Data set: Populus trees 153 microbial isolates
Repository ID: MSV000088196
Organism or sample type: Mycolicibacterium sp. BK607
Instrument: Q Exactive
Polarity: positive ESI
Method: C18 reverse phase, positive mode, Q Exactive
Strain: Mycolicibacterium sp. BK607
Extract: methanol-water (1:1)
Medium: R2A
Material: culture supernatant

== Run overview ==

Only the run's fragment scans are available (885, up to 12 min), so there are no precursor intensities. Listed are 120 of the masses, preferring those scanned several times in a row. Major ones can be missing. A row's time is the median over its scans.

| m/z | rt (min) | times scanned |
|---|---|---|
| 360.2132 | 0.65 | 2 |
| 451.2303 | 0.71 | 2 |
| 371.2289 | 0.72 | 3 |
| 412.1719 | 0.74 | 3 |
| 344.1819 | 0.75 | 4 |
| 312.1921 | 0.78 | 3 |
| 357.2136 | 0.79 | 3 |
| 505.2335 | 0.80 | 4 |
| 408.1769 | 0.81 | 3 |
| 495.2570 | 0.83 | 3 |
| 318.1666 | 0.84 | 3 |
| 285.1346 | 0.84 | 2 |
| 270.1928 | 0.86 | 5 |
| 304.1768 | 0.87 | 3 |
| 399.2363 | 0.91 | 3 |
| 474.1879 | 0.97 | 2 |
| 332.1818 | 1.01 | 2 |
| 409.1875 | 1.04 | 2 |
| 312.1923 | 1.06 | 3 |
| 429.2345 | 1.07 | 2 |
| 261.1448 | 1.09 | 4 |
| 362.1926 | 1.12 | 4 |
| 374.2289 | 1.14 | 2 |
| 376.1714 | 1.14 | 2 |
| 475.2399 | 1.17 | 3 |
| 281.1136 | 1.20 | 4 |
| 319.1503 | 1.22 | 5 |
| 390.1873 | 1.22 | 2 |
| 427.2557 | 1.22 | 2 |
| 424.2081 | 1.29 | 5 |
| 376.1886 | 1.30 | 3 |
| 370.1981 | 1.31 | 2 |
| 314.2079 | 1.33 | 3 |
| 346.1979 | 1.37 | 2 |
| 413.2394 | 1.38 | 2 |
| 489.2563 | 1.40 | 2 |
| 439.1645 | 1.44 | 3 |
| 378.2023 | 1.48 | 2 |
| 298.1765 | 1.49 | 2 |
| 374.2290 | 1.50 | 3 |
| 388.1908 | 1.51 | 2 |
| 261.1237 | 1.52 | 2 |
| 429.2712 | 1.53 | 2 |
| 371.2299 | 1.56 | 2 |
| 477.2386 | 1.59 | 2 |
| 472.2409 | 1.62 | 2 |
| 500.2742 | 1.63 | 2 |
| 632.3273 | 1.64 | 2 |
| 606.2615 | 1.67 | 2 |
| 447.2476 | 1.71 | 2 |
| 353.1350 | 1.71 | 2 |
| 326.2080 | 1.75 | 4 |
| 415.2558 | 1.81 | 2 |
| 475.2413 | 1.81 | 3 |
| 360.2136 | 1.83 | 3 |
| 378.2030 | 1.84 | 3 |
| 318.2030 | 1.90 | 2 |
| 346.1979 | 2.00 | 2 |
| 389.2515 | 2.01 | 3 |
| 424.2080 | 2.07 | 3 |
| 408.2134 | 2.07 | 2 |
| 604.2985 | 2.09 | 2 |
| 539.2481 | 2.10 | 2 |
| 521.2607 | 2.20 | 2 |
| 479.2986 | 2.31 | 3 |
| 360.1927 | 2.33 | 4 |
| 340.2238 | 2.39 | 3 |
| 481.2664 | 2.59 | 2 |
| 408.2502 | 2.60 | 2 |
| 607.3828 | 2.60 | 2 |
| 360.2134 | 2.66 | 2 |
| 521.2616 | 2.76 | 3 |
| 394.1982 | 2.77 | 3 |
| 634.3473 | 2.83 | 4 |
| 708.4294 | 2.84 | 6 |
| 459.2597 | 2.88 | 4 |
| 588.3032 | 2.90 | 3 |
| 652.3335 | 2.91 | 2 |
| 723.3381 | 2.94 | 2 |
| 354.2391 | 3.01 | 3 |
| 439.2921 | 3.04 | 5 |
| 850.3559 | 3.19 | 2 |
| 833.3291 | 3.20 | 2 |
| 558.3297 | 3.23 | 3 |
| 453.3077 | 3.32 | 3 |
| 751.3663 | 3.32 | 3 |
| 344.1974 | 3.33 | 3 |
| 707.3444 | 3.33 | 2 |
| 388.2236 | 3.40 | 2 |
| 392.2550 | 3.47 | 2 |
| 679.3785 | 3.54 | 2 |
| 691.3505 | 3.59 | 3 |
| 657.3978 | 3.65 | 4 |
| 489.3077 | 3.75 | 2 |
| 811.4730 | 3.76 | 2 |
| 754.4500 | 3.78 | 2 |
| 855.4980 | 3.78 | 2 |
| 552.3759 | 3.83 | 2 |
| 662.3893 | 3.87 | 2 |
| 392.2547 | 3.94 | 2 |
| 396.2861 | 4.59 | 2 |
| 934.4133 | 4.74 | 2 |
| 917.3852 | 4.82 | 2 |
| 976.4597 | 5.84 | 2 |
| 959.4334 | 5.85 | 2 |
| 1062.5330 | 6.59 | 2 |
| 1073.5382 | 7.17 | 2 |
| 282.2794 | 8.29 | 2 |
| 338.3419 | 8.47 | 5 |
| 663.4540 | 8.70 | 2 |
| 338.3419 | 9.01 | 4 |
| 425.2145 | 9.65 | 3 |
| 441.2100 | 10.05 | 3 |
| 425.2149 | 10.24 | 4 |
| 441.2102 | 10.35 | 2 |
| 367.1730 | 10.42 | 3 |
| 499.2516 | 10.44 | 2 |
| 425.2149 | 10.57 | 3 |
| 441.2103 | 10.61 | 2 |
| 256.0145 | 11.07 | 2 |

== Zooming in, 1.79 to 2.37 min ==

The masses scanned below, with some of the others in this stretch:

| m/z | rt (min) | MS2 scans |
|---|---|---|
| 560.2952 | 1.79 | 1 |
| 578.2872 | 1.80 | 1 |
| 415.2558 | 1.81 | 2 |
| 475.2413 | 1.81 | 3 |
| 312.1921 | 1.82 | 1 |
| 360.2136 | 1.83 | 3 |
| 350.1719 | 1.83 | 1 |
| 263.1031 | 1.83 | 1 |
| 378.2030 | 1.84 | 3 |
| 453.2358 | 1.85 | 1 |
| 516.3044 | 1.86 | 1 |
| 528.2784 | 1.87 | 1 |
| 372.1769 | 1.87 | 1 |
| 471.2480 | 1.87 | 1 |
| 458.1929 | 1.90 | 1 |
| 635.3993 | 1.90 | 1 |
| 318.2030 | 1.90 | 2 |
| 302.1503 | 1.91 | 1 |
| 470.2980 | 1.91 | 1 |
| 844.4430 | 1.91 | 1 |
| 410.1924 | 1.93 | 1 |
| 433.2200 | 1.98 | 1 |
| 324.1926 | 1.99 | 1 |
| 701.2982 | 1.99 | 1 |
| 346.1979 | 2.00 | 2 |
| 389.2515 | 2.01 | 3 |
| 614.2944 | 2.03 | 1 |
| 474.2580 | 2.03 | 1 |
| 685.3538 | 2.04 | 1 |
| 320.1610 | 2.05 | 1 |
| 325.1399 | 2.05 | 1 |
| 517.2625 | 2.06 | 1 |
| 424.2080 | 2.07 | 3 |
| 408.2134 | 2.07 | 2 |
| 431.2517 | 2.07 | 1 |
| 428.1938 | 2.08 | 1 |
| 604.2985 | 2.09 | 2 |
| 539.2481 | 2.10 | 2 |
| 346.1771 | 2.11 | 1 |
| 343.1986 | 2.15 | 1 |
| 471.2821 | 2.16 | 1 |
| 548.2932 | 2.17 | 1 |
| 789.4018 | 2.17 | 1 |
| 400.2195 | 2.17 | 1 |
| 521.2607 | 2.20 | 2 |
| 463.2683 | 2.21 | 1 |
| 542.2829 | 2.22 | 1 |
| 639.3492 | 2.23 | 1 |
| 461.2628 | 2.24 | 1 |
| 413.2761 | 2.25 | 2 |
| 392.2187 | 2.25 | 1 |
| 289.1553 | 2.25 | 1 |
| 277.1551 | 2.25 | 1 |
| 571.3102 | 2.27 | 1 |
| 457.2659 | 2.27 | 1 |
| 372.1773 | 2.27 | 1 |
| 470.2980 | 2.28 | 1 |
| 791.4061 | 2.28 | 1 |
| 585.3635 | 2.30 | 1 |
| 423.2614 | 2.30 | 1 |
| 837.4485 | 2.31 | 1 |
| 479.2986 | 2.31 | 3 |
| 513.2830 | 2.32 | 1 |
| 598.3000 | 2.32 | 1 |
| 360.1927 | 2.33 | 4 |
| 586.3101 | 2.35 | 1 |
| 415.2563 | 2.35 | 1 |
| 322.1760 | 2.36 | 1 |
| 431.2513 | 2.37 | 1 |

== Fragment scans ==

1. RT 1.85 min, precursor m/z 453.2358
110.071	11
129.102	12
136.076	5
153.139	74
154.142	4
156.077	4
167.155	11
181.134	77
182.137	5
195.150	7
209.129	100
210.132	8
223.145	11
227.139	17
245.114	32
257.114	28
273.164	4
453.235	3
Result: Likely formula C21H32N4O7 ([M+H]+, ion C21H33N4O7+).
Peak assignments:
110.071: C5H8N3+
136.076: C8H10NO+
153.139: C9H17N2+
167.155: C10H19N2+
181.134: C10H17N2O+
195.150: C11H19N2O+
209.129: C11H17N2O2+
223.145: C12H19N2O2+
227.139: C11H19N2O3+
245.114: C10H17N2O5+
257.114: C11H17N2O5+
453.235: C21H33N4O7+ (precursor)

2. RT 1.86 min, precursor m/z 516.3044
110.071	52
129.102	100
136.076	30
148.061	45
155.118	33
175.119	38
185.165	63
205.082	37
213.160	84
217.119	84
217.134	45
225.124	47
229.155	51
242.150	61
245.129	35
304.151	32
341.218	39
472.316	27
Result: Losses from the precursor: CO2 to 472.316. By mass alone: 155.118 C8H15N2O+, 148.061 C5H10NO4+, 136.076 C8H10NO+, 110.071 C5H8N3+. Often a marker: 136.076 (tyrosine immonium), 110.071 (histidine immonium); isomers are possible.

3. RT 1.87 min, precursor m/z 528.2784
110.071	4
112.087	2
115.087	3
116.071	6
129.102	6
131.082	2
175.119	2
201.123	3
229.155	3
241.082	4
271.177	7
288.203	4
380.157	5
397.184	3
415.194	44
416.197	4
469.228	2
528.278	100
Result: Likely formula C22H37N7O8 ([M+H]+, ion C22H38N7O8+).
Peak assignments:
110.071: C5H8N3+
115.087: C5H11N2O+
116.071: C5H10NO2+
175.119: C6H15N4O2+
201.123: C9H17N2O3+
229.155: C11H21N2O3+
241.082: C10H13N2O5+
271.177: C12H23N4O3+
288.203: C12H26N5O3+
380.157: C16H22N5O6+
397.184: C16H25N6O6+
415.194: C16H27N6O7+
528.278: C22H38N7O8+ (precursor)

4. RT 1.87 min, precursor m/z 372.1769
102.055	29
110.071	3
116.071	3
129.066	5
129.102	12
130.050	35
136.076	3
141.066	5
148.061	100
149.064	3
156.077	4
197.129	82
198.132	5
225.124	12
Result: Likely formula C16H25N3O7 ([M+H]+, ion C16H26N3O7+). Likely class: Polypeptides.
Structure candidates for C16H25N3O7 [M+H]+, most likely first:
CC(C)CC(NC(=O)C1CCC(=O)N1)C(=O)NC(CCC(=O)O)C(=O)O (in silico) (11%)
CCC(C)C(NC(=O)C1CCC(=O)N1)C(=O)NC(CCC(=O)O)C(=O)O (in silico) (3%)
other (86%)
Peak assignments:
102.055: C4H8NO2+
129.066: C5H9N2O2+
130.050: C5H8NO3+
141.066: C6H9N2O2+
148.061: C5H10NO4+
197.129: C10H17N2O2+
225.124: C11H17N2O3+

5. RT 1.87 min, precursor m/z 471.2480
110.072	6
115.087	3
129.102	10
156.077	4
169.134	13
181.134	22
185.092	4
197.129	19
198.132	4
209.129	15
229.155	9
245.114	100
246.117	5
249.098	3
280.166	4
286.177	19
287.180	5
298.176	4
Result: By mass alone: 169.134 C9H17N2O+, 110.072 C5H8N3+.

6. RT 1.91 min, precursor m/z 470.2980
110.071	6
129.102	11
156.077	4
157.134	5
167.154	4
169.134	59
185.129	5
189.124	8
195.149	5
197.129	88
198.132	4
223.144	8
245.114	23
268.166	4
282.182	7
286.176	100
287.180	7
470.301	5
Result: Likely formula C22H39N5O6 ([M+H]+, ion C22H40N5O6+).
Peak assignments:
110.071: C5H8N3+
156.077: C6H10N3O2+
157.134: C8H17N2O+
167.154: C10H19N2+
169.134: C9H17N2O+
185.129: C9H17N2O2+
189.124: C8H17N2O3+
195.149: C11H19N2O+
197.129: C10H17N2O2+
223.144: C12H19N2O2+
245.114: C10H17N2O5+
268.166: C13H22N3O3+
282.182: C14H24N3O3+
286.176: C13H24N3O4+
470.301: C22H40N5O6+ (precursor)

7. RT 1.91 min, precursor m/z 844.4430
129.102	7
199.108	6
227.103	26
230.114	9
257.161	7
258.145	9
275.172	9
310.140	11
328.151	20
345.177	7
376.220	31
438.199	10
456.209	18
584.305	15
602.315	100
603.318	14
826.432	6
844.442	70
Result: Tentative composition C36H62N9O14+.
Peak assignments:
199.108: C9H15N2O3+
227.103: C10H15N2O4+
230.114: C9H16N3O4+
257.161: C11H21N4O3+
258.145: C11H20N3O4+
275.172: C11H23N4O4+
826.432: C36H60N9O13+ (H2O lost)
844.442: C36H62N9O14+ (precursor)

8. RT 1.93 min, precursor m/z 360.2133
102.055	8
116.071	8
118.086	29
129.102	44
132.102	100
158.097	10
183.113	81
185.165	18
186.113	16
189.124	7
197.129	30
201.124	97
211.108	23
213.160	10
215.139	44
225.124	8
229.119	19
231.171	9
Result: [M+H]+ of C16H29N3O6; a weak lead is Glu-Val-Leu, CC(C)CC(NC(=O)C(NC(=O)C(N)CCC(=O)O)C(C)C)C(=O)O or something close to it.
Peak assignments:
102.055: C4H8NO2+
116.071: C5H10NO2+
118.086: C5H12NO2+
132.102: C6H14NO2+
158.097: C11H12N+
183.113: C9H15N2O2+
185.165: C10H21N2O+
186.113: C9H16NO3+
189.124: C8H17N2O3+
197.129: C10H17N2O2+
201.124: C9H17N2O3+
211.108: C10H15N2O3+
213.160: C11H21N2O2+
215.139: C10H19N2O3+
225.124: C11H17N2O3+
229.119: C10H17N2O4+
231.171: C11H23N2O3+

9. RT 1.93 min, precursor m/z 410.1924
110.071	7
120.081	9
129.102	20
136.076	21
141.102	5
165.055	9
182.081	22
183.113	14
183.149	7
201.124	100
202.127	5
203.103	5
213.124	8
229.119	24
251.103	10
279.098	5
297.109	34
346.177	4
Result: [M+H]+ of C19H27N3O7; a weak lead is Ile-Asp-Tyr, CCC(C)C(N)C(=O)NC(CC(=O)O)C(=O)NC(Cc1ccc(O)cc1)C(=O)O or something close to it. Likely class: Polypeptides.
Peak assignments:
110.071: C5H8N3+
136.076: C8H10NO+
141.102: C7H13N2O+
165.055: C9H9O3+
182.081: C9H12NO3+
183.113: C9H15N2O2+
183.149: C10H19N2O+
201.124: C9H17N2O3+
203.103: C8H15N2O4+
213.124: C10H17N2O3+
229.119: C10H17N2O4+
251.103: C12H15N2O4+
279.098: C13H15N2O5+
297.109: C13H17N2O6+
346.177: C18H24N3O4+ (CH2O2 + H2O lost)

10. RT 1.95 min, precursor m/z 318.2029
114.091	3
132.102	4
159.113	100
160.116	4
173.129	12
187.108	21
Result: Likely formula C14H27N3O5 ([M+H]+, ion C14H28N3O5+). Likely class: Carboxylic acids and derivatives.
Structure candidates for C14H27N3O5 [M+H]+, most likely first:
Ser-Val-Leu, CC(C)CC(NC(=O)C(NC(=O)C(N)CO)C(C)C)C(=O)O (25%)
Ser-Val-Ile, CCC(C)C(NC(=O)C(NC(=O)C(N)CO)C(C)C)C(=O)O (12%)
other (63%)
Peak assignments:
159.113: C7H15N2O2+
173.129: C8H17N2O2+
187.108: C8H15N2O3+

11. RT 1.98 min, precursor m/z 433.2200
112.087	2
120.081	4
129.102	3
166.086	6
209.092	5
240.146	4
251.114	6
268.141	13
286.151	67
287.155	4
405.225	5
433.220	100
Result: Likely formula C20H28N6O5 ([M+H]+, ion C20H29N6O5+). Likely class: Polypeptides.
Peak assignments:
166.086: C9H12NO2+
209.092: C10H13N2O3+
240.146: C10H18N5O2+
251.114: C11H15N4O3+
268.141: C11H18N5O3+
286.151: C11H20N5O4+
405.225: C19H29N6O4+ (CO lost)
433.220: C20H29N6O5+ (precursor)

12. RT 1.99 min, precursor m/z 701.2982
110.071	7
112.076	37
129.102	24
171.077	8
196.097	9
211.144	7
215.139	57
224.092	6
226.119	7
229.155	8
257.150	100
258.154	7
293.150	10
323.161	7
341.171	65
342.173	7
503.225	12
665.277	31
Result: Losses from the precursor: 2 H2O to 665.277. By mass alone: 171.077 C7H11N2O3+, 112.076 C6H10NO+, 110.071 C5H8N3+. Candidate ion formulas, none certain: C36H44F3N4O5S+, score 0.38.

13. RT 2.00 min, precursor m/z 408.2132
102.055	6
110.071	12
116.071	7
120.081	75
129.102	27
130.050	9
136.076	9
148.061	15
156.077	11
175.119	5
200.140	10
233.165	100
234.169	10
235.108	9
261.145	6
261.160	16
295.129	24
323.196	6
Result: [M+H]+ of C20H29N3O6; a weak lead is Phe-Leu-Glu, CC(C)CC(NC(=O)C(N)Cc1ccccc1)C(=O)NC(CCC(=O)O)C(=O)O or something close to it. Likely class: Polypeptides.
Structure candidates for C20H29N3O6 [M+H]+, most likely first:
Phe-Leu-Glu, CC(C)CC(NC(=O)C(N)Cc1ccccc1)C(=O)NC(CCC(=O)O)C(=O)O (15%)
Phe-Ile-Glu, CCC(C)C(NC(=O)C(N)Cc1ccccc1)C(=O)NC(CCC(=O)O)C(=O)O (11%)
Ile-Phe-Glu, CCC(C)C(N)C(=O)NC(Cc1ccccc1)C(=O)NC(CCC(=O)O)C(=O)O (3%)
other (71%)
Peak assignments:
102.055: C4H8NO2+
110.071: C5H8N3+
116.071: C5H10NO2+
130.050: C5H8NO3+
136.076: C8H10NO+
148.061: C5H10NO4+
156.077: C6H10N3O2+
200.140: C9H18N3O2+
233.165: C14H21N2O+
235.108: C12H15N2O3+
261.145: C11H21N2O5+
261.160: C15H21N2O2+
295.129: C14H19N2O5+
323.196: C17H27N2O4+ (C3H3NO2 lost)

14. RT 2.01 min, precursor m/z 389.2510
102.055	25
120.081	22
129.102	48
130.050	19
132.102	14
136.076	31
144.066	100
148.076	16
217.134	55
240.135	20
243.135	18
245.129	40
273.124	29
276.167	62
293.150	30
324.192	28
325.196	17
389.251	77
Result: Likely formula C16H32N6O5 ([M+H]+, ion C16H33N6O5+). This scan alone may not settle the call.
Peak assignments:
102.055: C4H8NO2+
130.050: C5H8NO3+
132.102: C6H14NO2+
136.076: C8H10NO+
144.066: C6H10NO3+
148.076: C9H10NO+
217.134: C13H17N2O+
240.135: C11H18N3O3+
243.135: C11H19N2O4+
245.129: C14H17N2O2+
276.167: C10H22N5O4+
389.251: C16H33N6O5+ (precursor)

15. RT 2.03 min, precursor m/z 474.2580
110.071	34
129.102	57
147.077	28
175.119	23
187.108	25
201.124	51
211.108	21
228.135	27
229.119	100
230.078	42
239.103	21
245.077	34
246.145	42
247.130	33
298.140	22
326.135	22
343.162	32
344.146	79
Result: By mass alone: 147.077 C5H11N2O3+, 110.071 C5H8N3+. Often a marker: 110.071 (histidine immonium); isomers are possible. Candidate ion formulas, none certain: C23H37N3NaO6+, score 0.17.

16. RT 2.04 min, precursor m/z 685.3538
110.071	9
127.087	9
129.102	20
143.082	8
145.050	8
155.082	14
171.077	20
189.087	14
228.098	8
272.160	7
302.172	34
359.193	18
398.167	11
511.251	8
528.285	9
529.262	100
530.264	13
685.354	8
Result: By mass alone: 171.077 C7H11N2O3+, 155.082 C7H11N2O2+, 143.082 C6H11N2O2+, 127.087 C6H11N2O+, 110.071 C5H8N3+.

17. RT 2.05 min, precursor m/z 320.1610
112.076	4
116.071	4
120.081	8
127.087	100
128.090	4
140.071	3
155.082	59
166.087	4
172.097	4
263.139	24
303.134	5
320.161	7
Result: Likely Gly-Pro-Phe, NCC(=O)N1CCCC1C(=O)NC(Cc1ccccc1)C(=O)O or a close isomer (C16H21N3O4, [M+H]+). Likely class: Polypeptides.
Peak assignments:
112.076: C6H10NO+
127.087: C6H11N2O+
155.082: C7H11N2O2+
166.087: C9H12NO2+
263.139: C14H19N2O3+ (C2H3NO lost)
303.134: C16H19N2O4+ (NH3 lost)
320.161: C16H22N3O4+ (precursor)

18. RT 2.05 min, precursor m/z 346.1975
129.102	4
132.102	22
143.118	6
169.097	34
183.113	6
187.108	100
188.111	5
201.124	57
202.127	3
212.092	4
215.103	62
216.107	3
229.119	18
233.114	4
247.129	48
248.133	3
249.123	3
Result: [M+H]+ of C15H27N3O6; a weak lead is Ile-Asp-Val, CCC(C)C(N)C(=O)NC(CC(=O)O)C(=O)NC(C(=O)O)C(C)C or something close to it. Likely class: Polypeptides.
Peak assignments:
132.102: C6H14NO2+
143.118: C7H15N2O+
169.097: C8H13N2O2+
183.113: C9H15N2O2+
187.108: C8H15N2O3+
201.124: C9H17N2O3+
212.092: C10H14NO4+
215.103: C9H15N2O4+
229.119: C10H17N2O4+
247.129: C10H19N2O5+ (C5H9NO lost)

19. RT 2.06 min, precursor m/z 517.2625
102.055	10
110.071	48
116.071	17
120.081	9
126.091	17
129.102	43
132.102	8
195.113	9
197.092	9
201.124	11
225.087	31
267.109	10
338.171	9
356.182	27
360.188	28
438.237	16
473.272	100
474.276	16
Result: Losses from the precursor: CO2 to 473.272. By mass alone: 132.102 C6H14NO2+, 126.091 C7H12NO+, 116.071 C5H10NO2+, 110.071 C5H8N3+, 102.055 C4H8NO2+. Often a marker: 110.071 (histidine immonium); isomers are possible.

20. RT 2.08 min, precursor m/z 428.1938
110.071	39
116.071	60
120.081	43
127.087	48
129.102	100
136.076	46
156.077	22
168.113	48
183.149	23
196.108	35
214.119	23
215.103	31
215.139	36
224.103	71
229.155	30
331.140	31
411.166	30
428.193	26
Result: Losses from the precursor: NH3 to 411.166. By mass alone: 168.113 C8H14N3O+, 156.077 C6H10N3O2+, 136.076 C8H10NO+, 127.087 C6H11N2O+, 116.071 C5H10NO2+, 110.071 C5H8N3+. Often a marker: 136.076 (tyrosine immonium), 110.071 (histidine immonium); isomers are possible. Candidate ion formulas, none certain: C21H26N5O5+, score 0.45.

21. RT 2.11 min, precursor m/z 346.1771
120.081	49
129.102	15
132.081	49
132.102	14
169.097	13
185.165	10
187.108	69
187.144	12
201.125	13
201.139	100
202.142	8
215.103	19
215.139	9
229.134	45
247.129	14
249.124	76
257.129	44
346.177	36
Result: Candidate ion formulas, none certain: C18H24N3O4+, score 0.67. The first would be C18H23N3O4 as [M+H]+. Assuming C18H24N3O4+: assigned ions: 257.129 C15H17N2O2+, 249.124 C13H17N2O3+, 229.134 C14H17N2O+, 215.139 C10H19N2O3+, 215.103 C9H15N2O4+, 201.139 C13H17N2+, 187.144 C9H19N2O2+, 187.108 C8H15N2O3+, 169.097 C8H13N2O2+, 132.102 C6H14NO2+, 132.081 C9H10N+.

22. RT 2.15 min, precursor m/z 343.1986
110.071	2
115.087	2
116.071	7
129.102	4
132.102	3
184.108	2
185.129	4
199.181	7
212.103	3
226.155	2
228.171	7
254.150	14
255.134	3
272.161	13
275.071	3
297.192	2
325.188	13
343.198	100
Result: Tentative composition C15H27N4O5+.
Peak assignments:
110.071: C5H8N3+
115.087: C5H11N2O+
116.071: C5H10NO2+
132.102: C6H14NO2+
184.108: C8H14N3O2+
185.129: C9H17N2O2+
199.181: C11H23N2O+
212.103: C9H14N3O3+
226.155: C11H20N3O2+
228.171: C11H22N3O2+
254.150: C12H20N3O3+ (C3H7NO2 lost)
255.134: C12H19N2O4+ (C3H8N2O lost)
272.161: C12H22N3O4+ (C3H5NO lost)
297.192: C14H25N4O3+ (CH2O2 lost)
325.188: C15H25N4O4+ (H2O lost)
343.198: C15H27N4O5+ (precursor)

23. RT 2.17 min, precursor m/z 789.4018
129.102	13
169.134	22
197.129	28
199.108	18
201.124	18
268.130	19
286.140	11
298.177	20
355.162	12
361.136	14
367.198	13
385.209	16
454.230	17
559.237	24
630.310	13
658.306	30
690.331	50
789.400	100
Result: Tentative composition C33H57N8O14+.
Peak assignments:
169.134: C9H17N2O+
197.129: C10H17N2O2+
199.108: C9H15N2O3+
201.124: C9H17N2O3+
559.237: C22H35N6O11+
690.331: C28H48N7O13+ (C5H9NO lost)
789.400: C33H57N8O14+ (precursor)

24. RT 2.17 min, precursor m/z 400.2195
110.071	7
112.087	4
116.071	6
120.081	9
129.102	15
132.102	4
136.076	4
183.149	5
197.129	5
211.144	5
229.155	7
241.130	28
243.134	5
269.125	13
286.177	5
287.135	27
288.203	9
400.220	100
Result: Tentative composition C17H30N5O6+. This ion alone may not settle the call.
Peak assignments:
110.071: C5H8N3+
112.087: C5H10N3+
116.071: C5H10NO2+
132.102: C6H14NO2+
136.076: C8H10NO+
183.149: C10H19N2O+
197.129: C10H17N2O2+
211.144: C11H19N2O2+
229.155: C11H21N2O3+
241.130: C10H17N4O3+
269.125: C11H17N4O4+
286.177: C13H24N3O4+
287.135: C11H19N4O5+
288.203: C12H26N5O3+
400.220: C17H30N5O6+ (precursor)

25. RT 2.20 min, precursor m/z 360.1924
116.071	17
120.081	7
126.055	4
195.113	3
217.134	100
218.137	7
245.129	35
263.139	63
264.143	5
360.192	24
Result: Likely Pro-Phe-Pro, O=C(NC(Cc1ccccc1)C(=O)N1CCCC1C(=O)O)C1CCCN1 or a close isomer (C19H25N3O4, [M+H]+). Likely class: Polypeptides.
Peak assignments:
116.071: C5H10NO2+
217.134: C13H17N2O+
245.129: C14H17N2O2+
263.139: C14H19N2O3+ (C5H7NO lost)
360.192: C19H26N3O4+ (precursor)

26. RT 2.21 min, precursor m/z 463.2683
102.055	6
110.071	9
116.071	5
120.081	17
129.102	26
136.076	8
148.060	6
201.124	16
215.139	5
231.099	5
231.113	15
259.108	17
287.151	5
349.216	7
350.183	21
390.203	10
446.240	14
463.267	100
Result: Tentative composition C22H35N6O5+. This scan alone may not settle the call.
Peak assignments:
102.055: C4H8NO2+
110.071: C5H8N3+
116.071: C5H10NO2+
136.076: C8H10NO+
148.060: C5H10NO4+
201.124: C9H17N2O3+
215.139: C10H19N2O3+
231.113: C13H15N2O2+
259.108: C14H15N2O3+
287.151: C15H19N4O2+
350.183: C16H24N5O4+
390.203: C20H28N3O5+ (C2H7N3 lost)
446.240: C22H32N5O5+ (NH3 lost)
463.267: C22H35N6O5+ (precursor)

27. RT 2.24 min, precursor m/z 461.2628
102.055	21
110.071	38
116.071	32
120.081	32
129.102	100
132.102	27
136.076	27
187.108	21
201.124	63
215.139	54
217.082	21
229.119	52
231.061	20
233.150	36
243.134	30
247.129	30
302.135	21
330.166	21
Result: Tentative composition C20H37N4O8+. This scan alone may not settle the call.
Peak assignments:
102.055: C4H8NO2+
110.071: C5H8N3+
116.071: C5H10NO2+
132.102: C6H14NO2+
136.076: C8H10NO+
187.108: C8H15N2O3+
201.124: C9H17N2O3+
215.139: C10H19N2O3+
217.082: C8H13N2O5+
229.119: C10H17N2O4+
231.061: C8H11N2O6+
233.150: C10H21N2O4+
243.134: C11H19N2O4+
247.129: C10H19N2O5+
302.135: C12H20N3O6+
330.166: C14H24N3O6+

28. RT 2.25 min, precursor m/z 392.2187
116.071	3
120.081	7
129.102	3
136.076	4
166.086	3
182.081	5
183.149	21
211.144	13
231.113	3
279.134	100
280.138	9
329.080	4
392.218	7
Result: [M+H]+ of C20H29N3O5; a weak lead is Ile-Pro-Tyr, CCC(C)C(N)C(=O)N1CCCC1C(=O)NC(Cc1ccc(O)cc1)C(=O)O or something close to it.
Peak assignments:
136.076: C8H10NO+
182.081: C9H12NO3+
183.149: C10H19N2O+
211.144: C11H19N2O2+
279.134: C14H19N2O4+
392.218: C20H30N3O5+ (precursor)

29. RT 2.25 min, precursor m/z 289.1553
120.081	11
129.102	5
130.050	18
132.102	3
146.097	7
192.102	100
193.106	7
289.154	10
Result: Tentative composition C16H21N2O3+. This scan alone may not settle the call.
Peak assignments:
130.050: C5H8NO3+
146.097: C10H12N+
192.102: C11H14NO2+ (C5H7NO lost)
289.154: C16H21N2O3+ (precursor)

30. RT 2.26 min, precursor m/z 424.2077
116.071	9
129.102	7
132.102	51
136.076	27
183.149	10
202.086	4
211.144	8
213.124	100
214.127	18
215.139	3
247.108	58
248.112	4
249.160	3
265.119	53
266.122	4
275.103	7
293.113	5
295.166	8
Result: [M+H]+ of C20H29N3O7; a weak lead is Glu-Tyr-Leu, CC(C)CC(NC(=O)C(Cc1ccc(O)cc1)NC(=O)C(N)CCC(=O)O)C(=O)O or something close to it. Likely class: Polypeptides.
Peak assignments:
116.071: C5H10NO2+
132.102: C6H14NO2+
136.076: C8H10NO+
183.149: C10H19N2O+
211.144: C11H19N2O2+
213.124: C10H17N2O3+
247.108: C13H15N2O3+
265.119: C13H17N2O4+
275.103: C14H15N2O4+
293.113: C14H17N2O5+
295.166: C15H23N2O4+

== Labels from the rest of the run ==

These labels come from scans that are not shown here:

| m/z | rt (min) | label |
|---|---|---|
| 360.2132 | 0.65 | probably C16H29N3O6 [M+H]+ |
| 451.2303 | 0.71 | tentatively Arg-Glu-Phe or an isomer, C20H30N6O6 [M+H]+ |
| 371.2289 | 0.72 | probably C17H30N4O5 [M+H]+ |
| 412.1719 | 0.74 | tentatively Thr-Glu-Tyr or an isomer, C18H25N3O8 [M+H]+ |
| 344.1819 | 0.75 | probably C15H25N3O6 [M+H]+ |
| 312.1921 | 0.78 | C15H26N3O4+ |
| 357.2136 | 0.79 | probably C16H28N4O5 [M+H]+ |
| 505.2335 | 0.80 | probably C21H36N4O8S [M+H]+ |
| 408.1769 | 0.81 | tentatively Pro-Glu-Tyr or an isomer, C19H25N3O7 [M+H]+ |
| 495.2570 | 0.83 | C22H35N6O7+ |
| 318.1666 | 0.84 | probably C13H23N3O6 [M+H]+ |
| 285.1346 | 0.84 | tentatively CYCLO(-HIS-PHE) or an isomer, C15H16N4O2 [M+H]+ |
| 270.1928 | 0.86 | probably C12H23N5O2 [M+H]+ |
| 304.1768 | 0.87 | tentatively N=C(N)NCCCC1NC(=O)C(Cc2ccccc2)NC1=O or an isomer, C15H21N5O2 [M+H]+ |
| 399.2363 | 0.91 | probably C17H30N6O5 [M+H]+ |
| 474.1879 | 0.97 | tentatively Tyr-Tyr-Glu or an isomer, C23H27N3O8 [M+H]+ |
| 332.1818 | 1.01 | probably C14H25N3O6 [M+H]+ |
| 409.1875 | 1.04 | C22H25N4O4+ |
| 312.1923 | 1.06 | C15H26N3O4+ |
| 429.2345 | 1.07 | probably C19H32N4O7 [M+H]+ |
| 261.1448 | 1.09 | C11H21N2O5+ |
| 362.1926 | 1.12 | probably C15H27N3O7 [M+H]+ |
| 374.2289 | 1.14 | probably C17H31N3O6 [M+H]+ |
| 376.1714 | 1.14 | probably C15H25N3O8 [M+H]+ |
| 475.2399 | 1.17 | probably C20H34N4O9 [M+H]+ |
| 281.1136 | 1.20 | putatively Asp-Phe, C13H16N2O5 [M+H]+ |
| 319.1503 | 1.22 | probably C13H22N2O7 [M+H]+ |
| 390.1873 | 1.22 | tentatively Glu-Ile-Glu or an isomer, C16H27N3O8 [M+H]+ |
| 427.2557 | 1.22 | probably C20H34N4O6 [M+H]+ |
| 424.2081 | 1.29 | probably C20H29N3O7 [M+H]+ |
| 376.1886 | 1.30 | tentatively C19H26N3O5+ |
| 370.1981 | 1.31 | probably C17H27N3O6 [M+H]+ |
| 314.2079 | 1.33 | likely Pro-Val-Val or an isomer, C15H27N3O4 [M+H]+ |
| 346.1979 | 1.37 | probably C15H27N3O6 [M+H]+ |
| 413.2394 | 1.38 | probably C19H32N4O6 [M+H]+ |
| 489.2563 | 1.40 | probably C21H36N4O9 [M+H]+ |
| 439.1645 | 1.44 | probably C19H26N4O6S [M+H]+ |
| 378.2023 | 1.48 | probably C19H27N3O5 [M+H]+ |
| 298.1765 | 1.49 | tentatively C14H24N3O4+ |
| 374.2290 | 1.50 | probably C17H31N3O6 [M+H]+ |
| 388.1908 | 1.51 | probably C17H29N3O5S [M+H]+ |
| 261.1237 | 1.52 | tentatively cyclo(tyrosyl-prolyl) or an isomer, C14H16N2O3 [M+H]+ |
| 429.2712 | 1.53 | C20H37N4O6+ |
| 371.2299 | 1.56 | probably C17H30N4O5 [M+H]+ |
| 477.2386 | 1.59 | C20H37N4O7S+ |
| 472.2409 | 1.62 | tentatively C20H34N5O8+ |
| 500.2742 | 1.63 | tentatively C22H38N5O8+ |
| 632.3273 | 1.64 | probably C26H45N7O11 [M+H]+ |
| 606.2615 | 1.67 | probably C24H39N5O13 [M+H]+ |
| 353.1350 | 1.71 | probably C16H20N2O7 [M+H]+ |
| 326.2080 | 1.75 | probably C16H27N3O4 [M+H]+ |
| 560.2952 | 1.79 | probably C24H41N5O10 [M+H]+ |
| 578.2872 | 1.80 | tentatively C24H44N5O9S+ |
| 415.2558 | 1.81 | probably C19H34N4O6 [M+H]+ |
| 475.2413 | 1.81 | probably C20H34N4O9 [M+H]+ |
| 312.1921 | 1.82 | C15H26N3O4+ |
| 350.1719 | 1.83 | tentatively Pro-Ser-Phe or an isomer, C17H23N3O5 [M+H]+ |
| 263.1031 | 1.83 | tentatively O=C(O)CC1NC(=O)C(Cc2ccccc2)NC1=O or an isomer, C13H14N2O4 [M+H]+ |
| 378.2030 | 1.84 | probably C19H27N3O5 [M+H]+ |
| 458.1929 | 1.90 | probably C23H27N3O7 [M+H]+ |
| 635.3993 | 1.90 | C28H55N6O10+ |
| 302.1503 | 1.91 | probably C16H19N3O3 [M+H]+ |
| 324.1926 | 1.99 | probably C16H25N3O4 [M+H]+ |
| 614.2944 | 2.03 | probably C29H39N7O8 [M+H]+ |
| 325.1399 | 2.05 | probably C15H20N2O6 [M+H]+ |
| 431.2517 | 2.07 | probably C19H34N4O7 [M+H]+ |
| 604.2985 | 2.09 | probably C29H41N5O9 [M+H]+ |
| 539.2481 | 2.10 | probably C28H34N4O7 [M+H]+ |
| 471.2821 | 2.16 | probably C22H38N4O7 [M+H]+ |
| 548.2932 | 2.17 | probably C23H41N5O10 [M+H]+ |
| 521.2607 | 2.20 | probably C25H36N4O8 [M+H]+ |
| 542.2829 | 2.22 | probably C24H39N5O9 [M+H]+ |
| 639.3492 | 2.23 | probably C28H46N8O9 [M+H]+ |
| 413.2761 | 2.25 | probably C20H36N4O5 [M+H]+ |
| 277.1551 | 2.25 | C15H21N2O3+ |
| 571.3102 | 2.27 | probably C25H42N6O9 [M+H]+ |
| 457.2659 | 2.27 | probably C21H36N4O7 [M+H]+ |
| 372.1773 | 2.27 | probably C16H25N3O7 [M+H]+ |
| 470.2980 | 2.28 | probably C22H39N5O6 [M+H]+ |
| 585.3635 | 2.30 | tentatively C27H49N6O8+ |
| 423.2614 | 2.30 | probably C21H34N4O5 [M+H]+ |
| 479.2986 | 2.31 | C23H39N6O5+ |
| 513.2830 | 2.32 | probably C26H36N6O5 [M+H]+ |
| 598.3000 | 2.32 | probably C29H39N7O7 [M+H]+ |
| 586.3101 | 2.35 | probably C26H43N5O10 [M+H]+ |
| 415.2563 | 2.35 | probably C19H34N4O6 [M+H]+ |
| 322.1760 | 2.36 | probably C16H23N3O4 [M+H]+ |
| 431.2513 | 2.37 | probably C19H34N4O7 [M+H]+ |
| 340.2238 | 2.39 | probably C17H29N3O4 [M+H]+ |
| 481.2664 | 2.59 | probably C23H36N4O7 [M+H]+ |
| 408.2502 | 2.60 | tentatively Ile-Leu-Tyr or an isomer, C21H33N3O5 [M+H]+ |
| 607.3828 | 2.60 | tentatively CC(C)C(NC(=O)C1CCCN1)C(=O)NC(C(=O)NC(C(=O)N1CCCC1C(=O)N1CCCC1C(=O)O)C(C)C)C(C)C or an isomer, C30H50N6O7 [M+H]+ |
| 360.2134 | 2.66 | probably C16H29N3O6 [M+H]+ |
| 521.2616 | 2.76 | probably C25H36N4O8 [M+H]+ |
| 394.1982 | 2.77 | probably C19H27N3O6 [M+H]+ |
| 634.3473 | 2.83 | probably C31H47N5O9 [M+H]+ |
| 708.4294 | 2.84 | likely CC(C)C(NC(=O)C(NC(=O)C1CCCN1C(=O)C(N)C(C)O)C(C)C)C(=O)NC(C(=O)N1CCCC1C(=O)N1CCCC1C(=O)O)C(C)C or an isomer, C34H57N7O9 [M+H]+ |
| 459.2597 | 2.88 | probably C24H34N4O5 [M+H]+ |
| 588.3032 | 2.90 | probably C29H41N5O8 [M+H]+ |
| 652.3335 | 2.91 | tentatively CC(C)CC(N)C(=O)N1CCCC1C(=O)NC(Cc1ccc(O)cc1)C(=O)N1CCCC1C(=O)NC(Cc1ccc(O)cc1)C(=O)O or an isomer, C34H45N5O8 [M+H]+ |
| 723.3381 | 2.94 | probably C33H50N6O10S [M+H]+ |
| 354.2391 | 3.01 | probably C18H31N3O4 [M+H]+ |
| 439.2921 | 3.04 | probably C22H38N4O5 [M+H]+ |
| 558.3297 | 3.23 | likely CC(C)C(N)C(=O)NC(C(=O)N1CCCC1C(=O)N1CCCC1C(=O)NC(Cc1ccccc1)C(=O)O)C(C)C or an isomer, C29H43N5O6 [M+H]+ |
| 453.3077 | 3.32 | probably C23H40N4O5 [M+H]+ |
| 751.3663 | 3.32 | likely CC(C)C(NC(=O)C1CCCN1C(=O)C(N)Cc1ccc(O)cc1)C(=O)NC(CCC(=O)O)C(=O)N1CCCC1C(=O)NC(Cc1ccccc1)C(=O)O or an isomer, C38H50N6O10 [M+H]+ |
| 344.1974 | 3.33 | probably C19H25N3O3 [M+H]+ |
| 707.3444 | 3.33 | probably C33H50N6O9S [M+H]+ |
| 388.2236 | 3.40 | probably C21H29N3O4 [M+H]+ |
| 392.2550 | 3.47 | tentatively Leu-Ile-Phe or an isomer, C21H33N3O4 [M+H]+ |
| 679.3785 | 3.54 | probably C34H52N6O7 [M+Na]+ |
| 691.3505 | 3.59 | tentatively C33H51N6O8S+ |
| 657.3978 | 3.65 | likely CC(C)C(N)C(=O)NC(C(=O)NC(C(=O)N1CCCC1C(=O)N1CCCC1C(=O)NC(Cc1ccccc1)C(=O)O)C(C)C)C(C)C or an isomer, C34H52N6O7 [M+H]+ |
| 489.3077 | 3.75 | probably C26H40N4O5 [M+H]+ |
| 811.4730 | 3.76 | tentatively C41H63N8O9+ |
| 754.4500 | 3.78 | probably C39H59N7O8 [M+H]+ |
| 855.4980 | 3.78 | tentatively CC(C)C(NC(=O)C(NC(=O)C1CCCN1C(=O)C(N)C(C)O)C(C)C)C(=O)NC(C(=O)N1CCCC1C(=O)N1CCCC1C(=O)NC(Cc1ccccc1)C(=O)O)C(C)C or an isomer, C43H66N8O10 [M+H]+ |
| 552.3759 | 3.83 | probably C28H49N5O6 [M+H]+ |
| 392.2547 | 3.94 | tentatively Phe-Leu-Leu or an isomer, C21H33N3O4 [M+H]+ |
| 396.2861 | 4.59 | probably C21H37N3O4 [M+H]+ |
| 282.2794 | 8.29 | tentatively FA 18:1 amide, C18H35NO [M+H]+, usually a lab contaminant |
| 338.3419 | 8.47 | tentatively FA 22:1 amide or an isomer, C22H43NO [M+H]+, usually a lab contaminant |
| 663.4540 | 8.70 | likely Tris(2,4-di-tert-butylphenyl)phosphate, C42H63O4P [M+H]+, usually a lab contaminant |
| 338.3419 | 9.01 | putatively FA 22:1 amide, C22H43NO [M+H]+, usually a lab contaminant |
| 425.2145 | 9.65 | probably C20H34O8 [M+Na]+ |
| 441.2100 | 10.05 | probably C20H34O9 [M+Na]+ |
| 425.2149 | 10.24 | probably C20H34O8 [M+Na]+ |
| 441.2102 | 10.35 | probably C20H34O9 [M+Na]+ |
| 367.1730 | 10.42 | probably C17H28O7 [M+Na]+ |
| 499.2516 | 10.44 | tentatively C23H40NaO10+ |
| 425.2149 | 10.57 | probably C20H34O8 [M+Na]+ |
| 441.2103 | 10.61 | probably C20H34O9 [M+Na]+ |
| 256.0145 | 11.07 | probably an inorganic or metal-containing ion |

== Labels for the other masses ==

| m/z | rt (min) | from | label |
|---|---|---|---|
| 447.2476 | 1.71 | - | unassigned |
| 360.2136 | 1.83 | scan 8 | tentatively Glu-Val-Leu or an isomer, C16H29N3O6 [M+H]+ |
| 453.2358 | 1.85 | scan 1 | probably C21H32N4O7 [M+H]+ |
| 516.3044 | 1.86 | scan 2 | unassigned |
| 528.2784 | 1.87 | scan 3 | probably C22H37N7O8 [M+H]+ |
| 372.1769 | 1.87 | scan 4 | probably C16H25N3O7 [M+H]+ |
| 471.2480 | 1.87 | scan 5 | unassigned |
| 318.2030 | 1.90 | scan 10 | probably C14H27N3O5 [M+H]+ |
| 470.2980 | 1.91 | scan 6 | probably C22H39N5O6 [M+H]+ |
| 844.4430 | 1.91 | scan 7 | tentatively C36H62N9O14+ |
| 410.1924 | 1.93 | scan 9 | tentatively Ile-Asp-Tyr or an isomer, C19H27N3O7 [M+H]+ |
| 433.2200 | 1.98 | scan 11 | probably C20H28N6O5 [M+H]+ |
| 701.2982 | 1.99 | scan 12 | unassigned |
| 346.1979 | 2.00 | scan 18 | tentatively Ile-Asp-Val or an isomer, C15H27N3O6 [M+H]+ |
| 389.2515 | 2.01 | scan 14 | probably C16H32N6O5 [M+H]+ |
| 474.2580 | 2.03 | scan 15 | unassigned |
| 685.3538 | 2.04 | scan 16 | unassigned |
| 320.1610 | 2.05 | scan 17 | likely Gly-Pro-Phe or an isomer, C16H21N3O4 [M+H]+ |
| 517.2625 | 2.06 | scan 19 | unassigned |
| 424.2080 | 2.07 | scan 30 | tentatively Glu-Tyr-Leu or an isomer, C20H29N3O7 [M+H]+ |
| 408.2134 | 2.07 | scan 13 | tentatively Phe-Leu-Glu or an isomer, C20H29N3O6 [M+H]+ |
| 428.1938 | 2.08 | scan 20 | unassigned |
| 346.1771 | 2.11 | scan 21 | unassigned |
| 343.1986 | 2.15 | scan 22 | tentatively C15H27N4O5+ |
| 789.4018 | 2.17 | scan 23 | tentatively C33H57N8O14+ |
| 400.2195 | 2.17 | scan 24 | tentatively C17H30N5O6+ |
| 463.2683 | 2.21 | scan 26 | tentatively C22H35N6O5+ |
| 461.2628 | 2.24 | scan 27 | tentatively C20H37N4O8+ |
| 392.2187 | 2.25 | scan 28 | tentatively Ile-Pro-Tyr or an isomer, C20H29N3O5 [M+H]+ |
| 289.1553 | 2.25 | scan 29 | tentatively C16H21N2O3+ |
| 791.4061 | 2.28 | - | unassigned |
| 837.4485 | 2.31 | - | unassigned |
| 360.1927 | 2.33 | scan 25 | likely Pro-Phe-Pro or an isomer, C19H25N3O4 [M+H]+ |
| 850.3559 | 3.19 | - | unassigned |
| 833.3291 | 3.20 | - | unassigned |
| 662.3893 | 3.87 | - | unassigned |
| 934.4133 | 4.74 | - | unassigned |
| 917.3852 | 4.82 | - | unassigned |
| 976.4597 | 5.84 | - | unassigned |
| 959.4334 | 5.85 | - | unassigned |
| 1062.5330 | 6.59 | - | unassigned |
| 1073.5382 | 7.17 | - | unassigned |